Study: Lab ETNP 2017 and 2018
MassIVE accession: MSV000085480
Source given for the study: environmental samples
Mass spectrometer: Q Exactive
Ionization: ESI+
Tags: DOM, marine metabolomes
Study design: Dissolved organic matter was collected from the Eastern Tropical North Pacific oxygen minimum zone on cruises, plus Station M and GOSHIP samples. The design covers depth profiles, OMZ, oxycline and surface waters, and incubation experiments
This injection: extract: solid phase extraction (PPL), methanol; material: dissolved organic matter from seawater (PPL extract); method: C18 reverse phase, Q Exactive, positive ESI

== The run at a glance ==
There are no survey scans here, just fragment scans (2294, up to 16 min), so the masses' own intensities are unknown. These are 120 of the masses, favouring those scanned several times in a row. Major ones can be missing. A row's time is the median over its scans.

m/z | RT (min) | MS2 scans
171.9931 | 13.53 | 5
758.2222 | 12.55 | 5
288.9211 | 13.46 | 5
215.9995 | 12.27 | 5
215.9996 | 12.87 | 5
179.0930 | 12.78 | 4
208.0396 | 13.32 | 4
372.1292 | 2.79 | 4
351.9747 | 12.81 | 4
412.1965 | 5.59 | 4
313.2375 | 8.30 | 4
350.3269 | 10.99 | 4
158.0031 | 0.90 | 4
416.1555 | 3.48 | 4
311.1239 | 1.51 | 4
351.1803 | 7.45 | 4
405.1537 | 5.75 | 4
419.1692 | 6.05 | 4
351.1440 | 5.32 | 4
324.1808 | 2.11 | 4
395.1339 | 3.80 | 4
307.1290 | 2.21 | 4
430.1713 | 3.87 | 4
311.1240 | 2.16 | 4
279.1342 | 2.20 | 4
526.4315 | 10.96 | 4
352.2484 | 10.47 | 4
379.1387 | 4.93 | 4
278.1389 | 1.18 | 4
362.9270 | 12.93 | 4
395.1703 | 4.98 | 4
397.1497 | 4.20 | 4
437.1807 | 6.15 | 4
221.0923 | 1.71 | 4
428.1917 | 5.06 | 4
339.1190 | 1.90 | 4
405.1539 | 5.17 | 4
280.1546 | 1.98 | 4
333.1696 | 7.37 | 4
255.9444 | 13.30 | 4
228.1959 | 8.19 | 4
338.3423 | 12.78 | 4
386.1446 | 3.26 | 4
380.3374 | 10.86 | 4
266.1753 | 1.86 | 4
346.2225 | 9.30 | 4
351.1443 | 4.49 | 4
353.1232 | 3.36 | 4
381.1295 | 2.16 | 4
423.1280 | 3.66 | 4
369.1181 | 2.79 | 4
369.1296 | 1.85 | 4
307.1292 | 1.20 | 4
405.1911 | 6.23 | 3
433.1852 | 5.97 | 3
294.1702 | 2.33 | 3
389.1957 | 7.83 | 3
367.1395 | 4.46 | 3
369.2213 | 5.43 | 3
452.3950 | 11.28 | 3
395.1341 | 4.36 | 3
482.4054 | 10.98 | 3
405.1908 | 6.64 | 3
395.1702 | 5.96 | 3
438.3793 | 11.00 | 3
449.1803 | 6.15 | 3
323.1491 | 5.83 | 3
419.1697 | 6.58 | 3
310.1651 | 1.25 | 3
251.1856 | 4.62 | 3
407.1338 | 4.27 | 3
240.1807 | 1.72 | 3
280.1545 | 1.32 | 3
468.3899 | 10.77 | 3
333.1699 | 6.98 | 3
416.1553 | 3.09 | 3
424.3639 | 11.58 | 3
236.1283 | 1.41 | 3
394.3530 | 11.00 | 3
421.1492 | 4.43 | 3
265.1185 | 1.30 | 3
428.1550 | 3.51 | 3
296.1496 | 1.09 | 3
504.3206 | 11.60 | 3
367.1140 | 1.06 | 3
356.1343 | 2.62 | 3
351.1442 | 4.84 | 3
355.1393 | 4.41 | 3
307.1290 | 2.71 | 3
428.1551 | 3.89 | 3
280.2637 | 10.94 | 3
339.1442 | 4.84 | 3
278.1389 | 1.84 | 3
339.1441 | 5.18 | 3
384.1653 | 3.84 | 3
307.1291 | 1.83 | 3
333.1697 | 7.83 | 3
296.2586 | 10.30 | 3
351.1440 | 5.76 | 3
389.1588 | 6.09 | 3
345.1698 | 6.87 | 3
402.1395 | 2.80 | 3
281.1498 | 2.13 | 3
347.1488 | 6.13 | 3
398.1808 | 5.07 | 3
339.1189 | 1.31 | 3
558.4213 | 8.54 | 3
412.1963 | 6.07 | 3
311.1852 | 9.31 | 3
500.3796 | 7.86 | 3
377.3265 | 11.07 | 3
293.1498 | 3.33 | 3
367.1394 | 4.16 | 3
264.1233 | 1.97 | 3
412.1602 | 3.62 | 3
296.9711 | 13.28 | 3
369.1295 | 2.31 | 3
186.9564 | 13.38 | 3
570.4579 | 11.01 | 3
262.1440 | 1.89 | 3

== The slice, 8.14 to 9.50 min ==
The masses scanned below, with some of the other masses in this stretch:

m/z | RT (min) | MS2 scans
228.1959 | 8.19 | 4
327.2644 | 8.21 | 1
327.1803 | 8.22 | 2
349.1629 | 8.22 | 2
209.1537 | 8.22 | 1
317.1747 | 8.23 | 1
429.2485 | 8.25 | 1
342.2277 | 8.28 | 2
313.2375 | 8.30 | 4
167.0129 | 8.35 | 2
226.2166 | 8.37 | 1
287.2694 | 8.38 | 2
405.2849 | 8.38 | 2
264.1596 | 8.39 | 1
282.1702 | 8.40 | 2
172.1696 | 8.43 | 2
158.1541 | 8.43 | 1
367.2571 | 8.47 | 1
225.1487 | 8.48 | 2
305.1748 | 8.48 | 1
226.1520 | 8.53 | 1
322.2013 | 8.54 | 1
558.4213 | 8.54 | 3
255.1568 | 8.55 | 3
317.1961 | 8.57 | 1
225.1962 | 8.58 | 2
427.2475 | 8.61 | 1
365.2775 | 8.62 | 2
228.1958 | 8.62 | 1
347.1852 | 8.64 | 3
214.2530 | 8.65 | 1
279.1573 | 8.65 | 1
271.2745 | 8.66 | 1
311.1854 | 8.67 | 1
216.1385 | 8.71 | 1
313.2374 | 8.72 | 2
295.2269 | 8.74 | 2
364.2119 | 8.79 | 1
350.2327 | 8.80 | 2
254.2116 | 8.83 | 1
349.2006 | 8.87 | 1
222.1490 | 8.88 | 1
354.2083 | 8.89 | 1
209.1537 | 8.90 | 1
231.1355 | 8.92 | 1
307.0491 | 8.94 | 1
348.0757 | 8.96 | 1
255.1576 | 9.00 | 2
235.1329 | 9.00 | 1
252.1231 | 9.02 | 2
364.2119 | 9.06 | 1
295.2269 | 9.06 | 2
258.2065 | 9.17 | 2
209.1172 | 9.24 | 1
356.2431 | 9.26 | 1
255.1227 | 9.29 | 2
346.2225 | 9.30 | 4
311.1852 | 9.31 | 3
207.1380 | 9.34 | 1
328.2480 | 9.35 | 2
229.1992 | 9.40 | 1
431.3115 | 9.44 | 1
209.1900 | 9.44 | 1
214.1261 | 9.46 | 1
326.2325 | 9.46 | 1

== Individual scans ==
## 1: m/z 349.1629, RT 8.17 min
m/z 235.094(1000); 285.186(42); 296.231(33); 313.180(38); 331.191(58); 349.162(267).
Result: Tentative composition C17H26NaO6+. Estimated probability 0.53.
Annotated peaks:
235.094 C11H16NaO4+
349.162 C17H26NaO6+ (precursor)

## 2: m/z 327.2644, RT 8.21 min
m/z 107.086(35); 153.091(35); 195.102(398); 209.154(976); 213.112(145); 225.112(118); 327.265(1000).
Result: Tentative composition C18H35N2O3+. Another ion of the same compound would help confirm this. Estimated probability 0.60.
Annotated peaks:
209.154 C13H21O2+
327.265 C18H35N2O3+ (precursor)

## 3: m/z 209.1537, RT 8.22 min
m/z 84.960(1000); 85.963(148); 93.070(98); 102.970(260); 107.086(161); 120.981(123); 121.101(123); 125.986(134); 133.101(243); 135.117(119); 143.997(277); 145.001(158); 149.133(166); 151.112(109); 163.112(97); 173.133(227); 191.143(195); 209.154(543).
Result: Ion C13H21O2+, likely [M+H]+ of C13H20O2; structure open. Much of the strong signal is not assigned to this ion.

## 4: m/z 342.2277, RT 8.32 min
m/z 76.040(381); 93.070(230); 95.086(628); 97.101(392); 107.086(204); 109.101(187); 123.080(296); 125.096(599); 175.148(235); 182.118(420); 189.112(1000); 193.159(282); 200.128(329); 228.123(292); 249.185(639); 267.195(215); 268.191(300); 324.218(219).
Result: Tentatively the lipid FA 16:2;O2 amide of glycine (C18H31NO5, [M+H]+). Estimated probability 0.55.
Annotated peaks:
76.040 C2H6NO2+
93.070 C7H9+
95.086 C7H11+
97.101 C7H13+
107.086 C8H11+
109.101 C8H13+
123.080 C8H11O+
125.096 C8H13O+
175.148 C13H19+
182.118 C10H16NO2+
189.112 C9H17O4+
193.159 C13H21O+
200.128 C10H18NO3+
228.123 C11H18NO4+
249.185 C16H25O2+
267.195 C16H27O3+
268.191 C15H26NO3+
324.218 C18H30NO4+

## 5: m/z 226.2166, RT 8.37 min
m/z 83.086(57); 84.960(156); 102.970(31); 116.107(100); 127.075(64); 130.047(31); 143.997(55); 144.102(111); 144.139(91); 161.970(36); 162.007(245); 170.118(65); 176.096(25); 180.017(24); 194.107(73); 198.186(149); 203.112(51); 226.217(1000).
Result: Tentative composition C14H28NO+. This spectrum alone may not be enough to confirm it.

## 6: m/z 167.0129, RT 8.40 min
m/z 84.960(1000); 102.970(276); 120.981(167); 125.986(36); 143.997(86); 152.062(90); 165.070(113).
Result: Reads as inorganic or metal-containing ion. Estimated probability 0.80.

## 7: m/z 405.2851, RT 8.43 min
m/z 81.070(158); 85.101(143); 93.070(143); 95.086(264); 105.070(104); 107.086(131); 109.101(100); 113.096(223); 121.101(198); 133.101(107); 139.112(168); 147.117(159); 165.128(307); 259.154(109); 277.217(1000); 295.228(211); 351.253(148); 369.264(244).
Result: Tentatively the lipid MG 18:1;O3 (C21H40O7, [M+H]+). Estimated probability 0.53.
Annotated peaks:
81.070 C6H9+
85.101 C6H13+
93.070 C7H9+
95.086 C7H11+
105.070 C8H9+
107.086 C8H11+
109.101 C8H13+
113.096 C7H13O+
121.101 C9H13+
133.101 C10H13+
139.112 C9H15O+
147.117 C11H15+
165.128 C11H17O+
259.154 C13H23O5+
277.217 C18H29O2+
351.253 C21H35O4+
369.264 C21H37O5+

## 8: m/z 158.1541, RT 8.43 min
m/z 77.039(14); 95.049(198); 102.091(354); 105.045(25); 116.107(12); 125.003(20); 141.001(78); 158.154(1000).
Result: Ion C9H20NO+, likely [M+H]+ of C9H19NO; structure open. Estimated probability 0.70.
Annotated peaks:
102.091 C5H12NO+
158.154 C9H20NO+ (precursor)

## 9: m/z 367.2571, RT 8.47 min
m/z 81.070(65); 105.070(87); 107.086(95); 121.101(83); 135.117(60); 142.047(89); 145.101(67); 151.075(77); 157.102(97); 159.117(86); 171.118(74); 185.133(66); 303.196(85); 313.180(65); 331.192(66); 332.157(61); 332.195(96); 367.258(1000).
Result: Tentative composition C18H36N2NaO4+. This spectrum alone may not be enough to confirm it. Estimated probability 0.57.
Chance of each structure for C18H36N2O4 [M+Na]+:
41% CCCCCCCCCCCC(=O)NCCN(CCO)CC(=O)O
59% other
Annotated peaks:
81.070 C6H9+
105.070 C8H9+
107.086 C8H11+
121.101 C9H13+
135.117 C10H15+
142.047 C4H9NNaO3+
145.101 C11H13+
151.075 C9H11O2+
157.102 C12H13+
159.117 C12H15+
171.118 C13H15+
185.133 C14H17+
367.258 C18H36N2NaO4+ (precursor)

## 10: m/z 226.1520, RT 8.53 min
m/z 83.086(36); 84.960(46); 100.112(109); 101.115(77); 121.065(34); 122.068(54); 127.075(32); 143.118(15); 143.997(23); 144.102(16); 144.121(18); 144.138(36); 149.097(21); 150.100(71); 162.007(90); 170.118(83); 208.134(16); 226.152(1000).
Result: Composition C13H21O3+; not identified further. The selected precursor is its M+1 isotope peak.

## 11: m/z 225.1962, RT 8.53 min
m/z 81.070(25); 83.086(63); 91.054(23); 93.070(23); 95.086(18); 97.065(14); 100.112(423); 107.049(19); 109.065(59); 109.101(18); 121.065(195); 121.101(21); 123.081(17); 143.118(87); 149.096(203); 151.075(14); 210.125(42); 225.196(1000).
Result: [M+H]+ of C13H24N2O; probably Dicyclohexylurea, O=C(NC1CCCCC1)NC1CCCCC1 or a near isomer. Estimated probability 0.78.
Chance of each structure for C13H24N2O [M+H]+:
50% Dicyclohexylurea, O=C(NC1CCCCC1)NC1CCCCC1
50% other
Annotated peaks:
81.070 C6H9+
83.086 C6H11+
91.054 C7H7+
93.070 C7H9+
95.086 C7H11+
100.112 C6H14N+
107.049 C7H7O+
109.065 C7H9O+
109.101 C8H13+
121.065 C8H9O+
121.101 C9H13+
123.081 C8H11O+
143.118 C7H15N2O+
225.196 C13H25N2O+ (precursor)

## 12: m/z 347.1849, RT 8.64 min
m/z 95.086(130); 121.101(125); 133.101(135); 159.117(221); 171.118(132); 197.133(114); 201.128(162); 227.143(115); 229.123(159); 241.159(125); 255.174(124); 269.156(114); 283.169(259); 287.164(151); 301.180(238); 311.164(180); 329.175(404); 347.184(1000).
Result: Composition C20H27O5+; not identified further. Estimated probability 0.97.
Annotated peaks:
95.086 C7H11+
121.101 C9H13+
133.101 C10H13+
159.117 C12H15+
171.118 C13H15+
197.133 C15H17+
201.128 C14H17O+
227.143 C16H19O+
229.123 C15H17O2+
241.159 C17H21O+
255.174 C18H23O+
283.169 C19H23O2+
287.164 C18H23O3+
301.180 C19H25O3+
311.164 C20H23O3+
329.175 C20H25O4+
347.184 C20H27O5+ (precursor)

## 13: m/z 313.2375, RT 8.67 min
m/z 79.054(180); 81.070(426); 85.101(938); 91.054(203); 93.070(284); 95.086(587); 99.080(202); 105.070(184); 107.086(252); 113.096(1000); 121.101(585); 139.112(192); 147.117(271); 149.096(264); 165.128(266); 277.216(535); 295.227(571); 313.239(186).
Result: Composition C18H33O4+; not identified further. Estimated probability 0.99.
Annotated peaks:
79.054 C6H7+
81.070 C6H9+
85.101 C6H13+
91.054 C7H7+
93.070 C7H9+
95.086 C7H11+
99.080 C6H11O+
105.070 C8H9+
107.086 C8H11+
113.096 C7H13O+
121.101 C9H13+
139.112 C9H15O+
147.117 C11H15+
149.096 C10H13O+
165.128 C11H17O+
277.216 C18H29O2+
295.227 C18H31O3+
313.239 C18H33O4+ (precursor)

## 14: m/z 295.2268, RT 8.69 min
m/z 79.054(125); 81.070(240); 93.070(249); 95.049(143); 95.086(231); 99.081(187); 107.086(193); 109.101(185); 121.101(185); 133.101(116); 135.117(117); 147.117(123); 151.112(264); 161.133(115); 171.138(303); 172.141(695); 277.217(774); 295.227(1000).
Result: Composition C18H31O3+; not identified further. Estimated probability 1.00.
Annotated peaks:
79.054 C6H7+
81.070 C6H9+
93.070 C7H9+
95.049 C6H7O+
95.086 C7H11+
99.081 C6H11O+
107.086 C8H11+
109.101 C8H13+
121.101 C9H13+
133.101 C10H13+
135.117 C10H15+
147.117 C11H15+
151.112 C10H15O+
161.133 C12H17+
171.138 C10H19O2+
277.217 C18H29O2+
295.227 C18H31O3+ (precursor)

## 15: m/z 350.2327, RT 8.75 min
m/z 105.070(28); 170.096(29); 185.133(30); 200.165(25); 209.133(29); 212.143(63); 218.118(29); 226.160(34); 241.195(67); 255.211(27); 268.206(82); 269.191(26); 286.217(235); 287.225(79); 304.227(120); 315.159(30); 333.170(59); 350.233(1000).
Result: Composition C20H32NO4+; not identified further. Estimated probability 1.00.
Annotated peaks:
105.070 C8H9+
170.096 C12H12N+
185.133 C14H17+
200.165 C11H22NO2+
218.118 C13H16NO2+
241.195 C18H25+
255.211 C19H27+
268.206 C19H26N+
269.191 C19H25O+
286.217 C19H28NO+
287.225 C19H29NO+•
304.227 C19H30NO2+
350.233 C20H32NO4+ (precursor)

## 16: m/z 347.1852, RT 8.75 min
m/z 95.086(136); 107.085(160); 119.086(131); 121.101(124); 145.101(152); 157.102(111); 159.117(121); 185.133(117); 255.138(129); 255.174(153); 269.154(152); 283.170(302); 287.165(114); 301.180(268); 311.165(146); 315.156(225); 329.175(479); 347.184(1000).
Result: Composition C20H27O5+; not identified further. Estimated probability 0.99.
Annotated peaks:
95.086 C7H11+
107.085 C8H11+
119.086 C9H11+
121.101 C9H13+
145.101 C11H13+
157.102 C12H13+
159.117 C12H15+
185.133 C14H17+
255.138 C17H19O2+
255.174 C18H23O+
269.154 C18H21O2+
283.170 C19H23O2+
287.165 C18H23O3+
301.180 C19H25O3+
311.165 C20H23O3+
329.175 C20H25O4+
347.184 C20H27O5+ (precursor)

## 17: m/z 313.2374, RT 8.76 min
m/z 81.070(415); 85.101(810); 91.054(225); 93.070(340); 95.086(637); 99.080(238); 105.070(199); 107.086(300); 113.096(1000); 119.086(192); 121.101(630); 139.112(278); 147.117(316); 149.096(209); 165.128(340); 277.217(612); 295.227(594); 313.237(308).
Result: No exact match. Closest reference: FA 18:2;O3 ([M+H-H2O]+ 311.2217), shifted by +2.0157 (+H2). (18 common, 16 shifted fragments) Ion formula C18H33O4+. The formula is firmer than the structure.
Annotated peaks:
81.070 C6H9+
85.101 C6H13+
91.054 C7H7+
93.070 C7H9+
95.086 C7H11+
99.080 C6H11O+
105.070 C8H9+
107.086 C8H11+
113.096 C7H13O+
119.086 C9H11+
121.101 C9H13+
139.112 C9H15O+
147.117 C11H15+
149.096 C10H13O+
165.128 C11H17O+
277.217 C18H29O2+
295.227 C18H31O3+
313.237 C18H33O4+ (precursor)

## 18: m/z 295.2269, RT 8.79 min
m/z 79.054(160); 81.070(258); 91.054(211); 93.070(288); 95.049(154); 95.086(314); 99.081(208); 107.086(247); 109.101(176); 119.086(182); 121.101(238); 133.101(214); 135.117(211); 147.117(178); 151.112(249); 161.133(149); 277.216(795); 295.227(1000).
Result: Composition C18H31O3+; not identified further. Estimated probability 1.00.
Annotated peaks:
79.054 C6H7+
81.070 C6H9+
91.054 C7H7+
93.070 C7H9+
95.049 C6H7O+
95.086 C7H11+
99.081 C6H11O+
107.086 C8H11+
109.101 C8H13+
119.086 C9H11+
121.101 C9H13+
133.101 C10H13+
135.117 C10H15+
147.117 C11H15+
151.112 C10H15O+
161.133 C12H17+
277.216 C18H29O2+
295.227 C18H31O3+ (precursor)

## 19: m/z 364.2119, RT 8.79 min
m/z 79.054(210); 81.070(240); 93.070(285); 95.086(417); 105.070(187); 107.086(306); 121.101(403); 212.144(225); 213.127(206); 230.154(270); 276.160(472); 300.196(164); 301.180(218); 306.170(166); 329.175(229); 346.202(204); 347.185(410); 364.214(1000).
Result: Composition C20H30NO5+; not identified further. Estimated probability 0.99.
Annotated peaks:
79.054 C6H7+
81.070 C6H9+
93.070 C7H9+
95.086 C7H11+
105.070 C8H9+
107.086 C8H11+
121.101 C9H13+
212.144 C15H18N+
213.127 C15H17O+
230.154 C15H20NO+
276.160 C16H22NO3+
300.196 C19H26NO2+
301.180 C19H25O3+
306.170 C17H24NO4+
329.175 C20H25O4+
346.202 C20H28NO4+
347.185 C20H27O5+
364.214 C20H30NO5+ (precursor)

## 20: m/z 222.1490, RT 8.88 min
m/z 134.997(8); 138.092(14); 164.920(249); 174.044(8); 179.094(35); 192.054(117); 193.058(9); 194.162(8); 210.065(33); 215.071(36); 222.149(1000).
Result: Tentative composition C13H20NO2+. This scan alone may not settle the call.

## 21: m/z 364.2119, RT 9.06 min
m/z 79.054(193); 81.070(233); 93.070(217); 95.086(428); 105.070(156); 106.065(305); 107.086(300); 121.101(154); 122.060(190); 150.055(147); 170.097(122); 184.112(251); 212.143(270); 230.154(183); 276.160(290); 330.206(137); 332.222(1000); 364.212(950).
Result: Composition C20H30NO5+; not identified further. Estimated probability 0.99.
Annotated peaks:
79.054 C6H7+
81.070 C6H9+
93.070 C7H9+
95.086 C7H11+
105.070 C8H9+
106.065 C7H8N+
107.086 C8H11+
121.101 C9H13+
122.060 C7H8NO+
150.055 C8H8NO2+
170.097 C12H12N+
184.112 C13H14N+
212.143 C15H18N+
230.154 C15H20NO+
276.160 C16H22NO3+
364.212 C20H30NO5+ (precursor)

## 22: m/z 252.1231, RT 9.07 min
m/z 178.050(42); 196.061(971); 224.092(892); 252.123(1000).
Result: Composition C13H18NO4+; not identified further. Estimated probability 1.00.
Annotated peaks:
178.050 C9H8NO3+
196.061 C9H10NO4+
224.092 C11H14NO4+
252.123 C13H18NO4+ (precursor)

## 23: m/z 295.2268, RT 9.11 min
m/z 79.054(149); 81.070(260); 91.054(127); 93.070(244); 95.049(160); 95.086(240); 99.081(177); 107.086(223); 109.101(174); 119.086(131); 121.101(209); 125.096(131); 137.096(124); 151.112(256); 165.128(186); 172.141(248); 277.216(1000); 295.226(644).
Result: Composition C18H31O3+; not identified further. Estimated probability 1.00.
Annotated peaks:
79.054 C6H7+
81.070 C6H9+
91.054 C7H7+
93.070 C7H9+
95.049 C6H7O+
95.086 C7H11+
99.081 C6H11O+
107.086 C8H11+
109.101 C8H13+
119.086 C9H11+
121.101 C9H13+
125.096 C8H13O+
137.096 C9H13O+
151.112 C10H15O+
165.128 C11H17O+
277.216 C18H29O2+
295.226 C18H31O3+ (precursor)

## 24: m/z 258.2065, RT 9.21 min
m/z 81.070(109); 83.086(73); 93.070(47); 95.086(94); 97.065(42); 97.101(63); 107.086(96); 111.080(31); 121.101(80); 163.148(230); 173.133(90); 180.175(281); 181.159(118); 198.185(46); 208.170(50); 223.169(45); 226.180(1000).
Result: Composition C14H28NO3+; not identified further. Estimated probability 1.00.
Annotated peaks:
81.070 C6H9+
83.086 C6H11+
93.070 C7H9+
95.086 C7H11+
97.065 C6H9O+
97.101 C7H13+
107.086 C8H11+
121.101 C9H13+
163.148 C12H19+
173.133 C13H17+
180.175 C12H22N+
181.159 C12H21O+
198.185 C12H24NO+
208.170 C13H22NO+
223.169 C14H23O2+
226.180 C13H24NO2+

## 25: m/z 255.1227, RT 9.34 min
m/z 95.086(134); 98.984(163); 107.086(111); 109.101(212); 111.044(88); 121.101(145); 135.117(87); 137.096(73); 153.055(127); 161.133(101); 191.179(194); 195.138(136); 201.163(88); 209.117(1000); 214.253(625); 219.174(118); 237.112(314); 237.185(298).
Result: Ion C13H19O5+, likely [M+H]+ of C13H18O5; structure open. Estimated probability 0.96.
Annotated peaks:
95.086 C7H11+
107.086 C8H11+
109.101 C8H13+
111.044 C6H7O2+
121.101 C9H13+
135.117 C10H15+
137.096 C9H13O+
153.055 C8H9O3+
209.117 C12H17O3+
237.112 C13H17O4+

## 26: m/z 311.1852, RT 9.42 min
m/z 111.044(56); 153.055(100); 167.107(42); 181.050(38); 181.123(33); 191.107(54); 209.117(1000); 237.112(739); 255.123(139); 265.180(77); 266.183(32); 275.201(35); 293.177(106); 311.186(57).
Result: Tentative composition C17H27O5+. Estimated probability 0.83.
Annotated peaks:
111.044 C6H7O2+
153.055 C8H9O3+
167.107 C10H15O2+
191.107 C12H15O2+
209.117 C12H17O3+
237.112 C13H17O4+
255.123 C13H19O5+
265.180 C16H25O3+
311.186 C17H27O5+ (precursor)

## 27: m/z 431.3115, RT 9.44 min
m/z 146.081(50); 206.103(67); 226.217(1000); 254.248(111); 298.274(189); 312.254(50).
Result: Ion C22H43N2O6+, likely [M+H]+ of C22H42N2O6; structure open. Estimated probability 0.80. Class: Carboxylic acids and derivatives.
Chance of each structure for C22H42N2O6 [M+H]+:
46% CCCCCCCCCCCC(=O)NCCN(CCOCCC(=O)O)CCC(=O)O
54% other
Annotated peaks:
146.081 C6H12NO3+
206.103 C8H16NO5+
226.217 C14H28NO+
254.248 C16H32NO+
298.274 C18H36NO2+
312.254 C18H34NO3+

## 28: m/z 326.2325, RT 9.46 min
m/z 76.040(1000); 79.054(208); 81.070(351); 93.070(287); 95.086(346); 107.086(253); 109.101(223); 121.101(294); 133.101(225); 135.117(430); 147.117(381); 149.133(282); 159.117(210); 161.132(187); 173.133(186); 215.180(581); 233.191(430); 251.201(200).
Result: Tentatively the lipid FA 16:2;O amide of glycine (C18H31NO4, [M+H]+). Estimated probability 0.70.
Annotated peaks:
76.040 C2H6NO2+
79.054 C6H7+
81.070 C6H9+
93.070 C7H9+
95.086 C7H11+
107.086 C8H11+
109.101 C8H13+
121.101 C9H13+
133.101 C10H13+
135.117 C10H15+
147.117 C11H15+
149.133 C11H17+
159.117 C12H15+
161.132 C12H17+
173.133 C13H17+
215.180 C16H23+
233.191 C16H25O+
251.201 C16H27O2+

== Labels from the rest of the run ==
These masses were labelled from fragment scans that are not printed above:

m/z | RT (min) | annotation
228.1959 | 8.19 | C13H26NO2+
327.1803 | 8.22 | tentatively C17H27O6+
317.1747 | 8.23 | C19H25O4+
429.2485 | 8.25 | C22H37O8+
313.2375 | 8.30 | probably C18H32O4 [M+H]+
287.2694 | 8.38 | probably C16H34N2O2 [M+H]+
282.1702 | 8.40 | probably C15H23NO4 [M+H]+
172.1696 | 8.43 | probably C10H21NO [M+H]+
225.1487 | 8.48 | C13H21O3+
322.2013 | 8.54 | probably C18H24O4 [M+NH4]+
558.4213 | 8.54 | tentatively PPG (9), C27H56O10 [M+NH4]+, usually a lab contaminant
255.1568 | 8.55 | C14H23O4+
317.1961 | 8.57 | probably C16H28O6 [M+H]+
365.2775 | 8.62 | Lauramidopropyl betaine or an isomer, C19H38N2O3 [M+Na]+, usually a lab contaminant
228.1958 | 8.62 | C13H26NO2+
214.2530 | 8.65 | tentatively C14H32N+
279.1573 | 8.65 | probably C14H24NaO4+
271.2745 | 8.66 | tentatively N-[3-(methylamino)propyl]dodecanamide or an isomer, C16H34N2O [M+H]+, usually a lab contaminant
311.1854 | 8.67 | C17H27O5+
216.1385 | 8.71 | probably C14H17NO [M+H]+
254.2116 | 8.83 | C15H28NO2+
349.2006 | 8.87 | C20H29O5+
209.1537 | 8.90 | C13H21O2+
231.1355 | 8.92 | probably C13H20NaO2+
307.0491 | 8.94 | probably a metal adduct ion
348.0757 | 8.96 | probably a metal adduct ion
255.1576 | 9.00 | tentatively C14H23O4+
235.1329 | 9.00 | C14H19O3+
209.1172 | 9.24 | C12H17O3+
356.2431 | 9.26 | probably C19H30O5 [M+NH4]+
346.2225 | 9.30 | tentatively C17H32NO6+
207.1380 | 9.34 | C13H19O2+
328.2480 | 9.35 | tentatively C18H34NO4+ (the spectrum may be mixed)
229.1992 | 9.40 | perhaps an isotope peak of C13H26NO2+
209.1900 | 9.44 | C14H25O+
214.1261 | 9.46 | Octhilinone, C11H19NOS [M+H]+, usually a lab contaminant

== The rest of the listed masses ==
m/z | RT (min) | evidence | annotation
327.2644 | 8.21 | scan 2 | tentatively C18H35N2O3+
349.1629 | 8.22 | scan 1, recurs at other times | tentatively C17H26NaO6+ (perhaps background, or a peak's tail)
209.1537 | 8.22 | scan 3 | probably C13H20O2 [M+H]+ (the spectrum may be mixed)
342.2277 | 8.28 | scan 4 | tentatively FA 16:2;O2 amide of glycine, C18H31NO5 [M+H]+
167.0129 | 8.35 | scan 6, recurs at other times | probably an inorganic or metal-containing ion (perhaps background, or a peak's tail)
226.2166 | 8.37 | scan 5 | tentatively C14H28NO+
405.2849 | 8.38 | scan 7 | tentatively MG 18:1;O3, C21H40O7 [M+H]+
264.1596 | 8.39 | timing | probably [M+H-H2O]+ of the molecule that gives 282.1702 (C15H23NO4)
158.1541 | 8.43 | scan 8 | probably C9H19NO [M+H]+
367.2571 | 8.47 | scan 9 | tentatively C18H36N2NaO4+
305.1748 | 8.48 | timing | probably [M+H]+ of the molecule that gives 322.2013 (C18H24O4)
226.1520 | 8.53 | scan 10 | perhaps an isotope peak of C13H21O3+
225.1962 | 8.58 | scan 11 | likely Dicyclohexylurea or an isomer, C13H24N2O [M+H]+, usually a lab contaminant
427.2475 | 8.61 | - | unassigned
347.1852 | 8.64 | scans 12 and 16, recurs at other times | C20H27O5+ (perhaps background, or a peak's tail)
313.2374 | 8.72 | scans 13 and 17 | C18H33O4+
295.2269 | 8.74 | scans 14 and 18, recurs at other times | C18H31O3+ (perhaps background, or a peak's tail)
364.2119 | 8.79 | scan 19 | C20H30NO5+
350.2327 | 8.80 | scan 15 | C20H32NO4+
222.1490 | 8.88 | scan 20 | tentatively C13H20NO2+
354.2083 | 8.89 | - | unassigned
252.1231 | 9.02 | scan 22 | C13H18NO4+
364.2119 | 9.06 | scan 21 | C20H30NO5+
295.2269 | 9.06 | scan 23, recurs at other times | C18H31O3+ (perhaps background, or a peak's tail)
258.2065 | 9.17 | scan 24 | C14H28NO3+
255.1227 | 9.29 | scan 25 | probably C13H18O5 [M+H]+
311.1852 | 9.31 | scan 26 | tentatively C17H27O5+
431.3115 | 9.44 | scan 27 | probably C22H42N2O6 [M+H]+
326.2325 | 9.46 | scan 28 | tentatively FA 16:2;O amide of glycine, C18H31NO4 [M+H]+

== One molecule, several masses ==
- At 8.40 min, 2 masses probably come from one molecule, C15H23NO4: 282.1702 [M+H]+ and 264.1596 [M+H-H2O]+.
- At 8.54 min, 2 masses probably come from one molecule, C18H24O4: 322.2013 [M+NH4]+ and 305.1748 [M+H]+.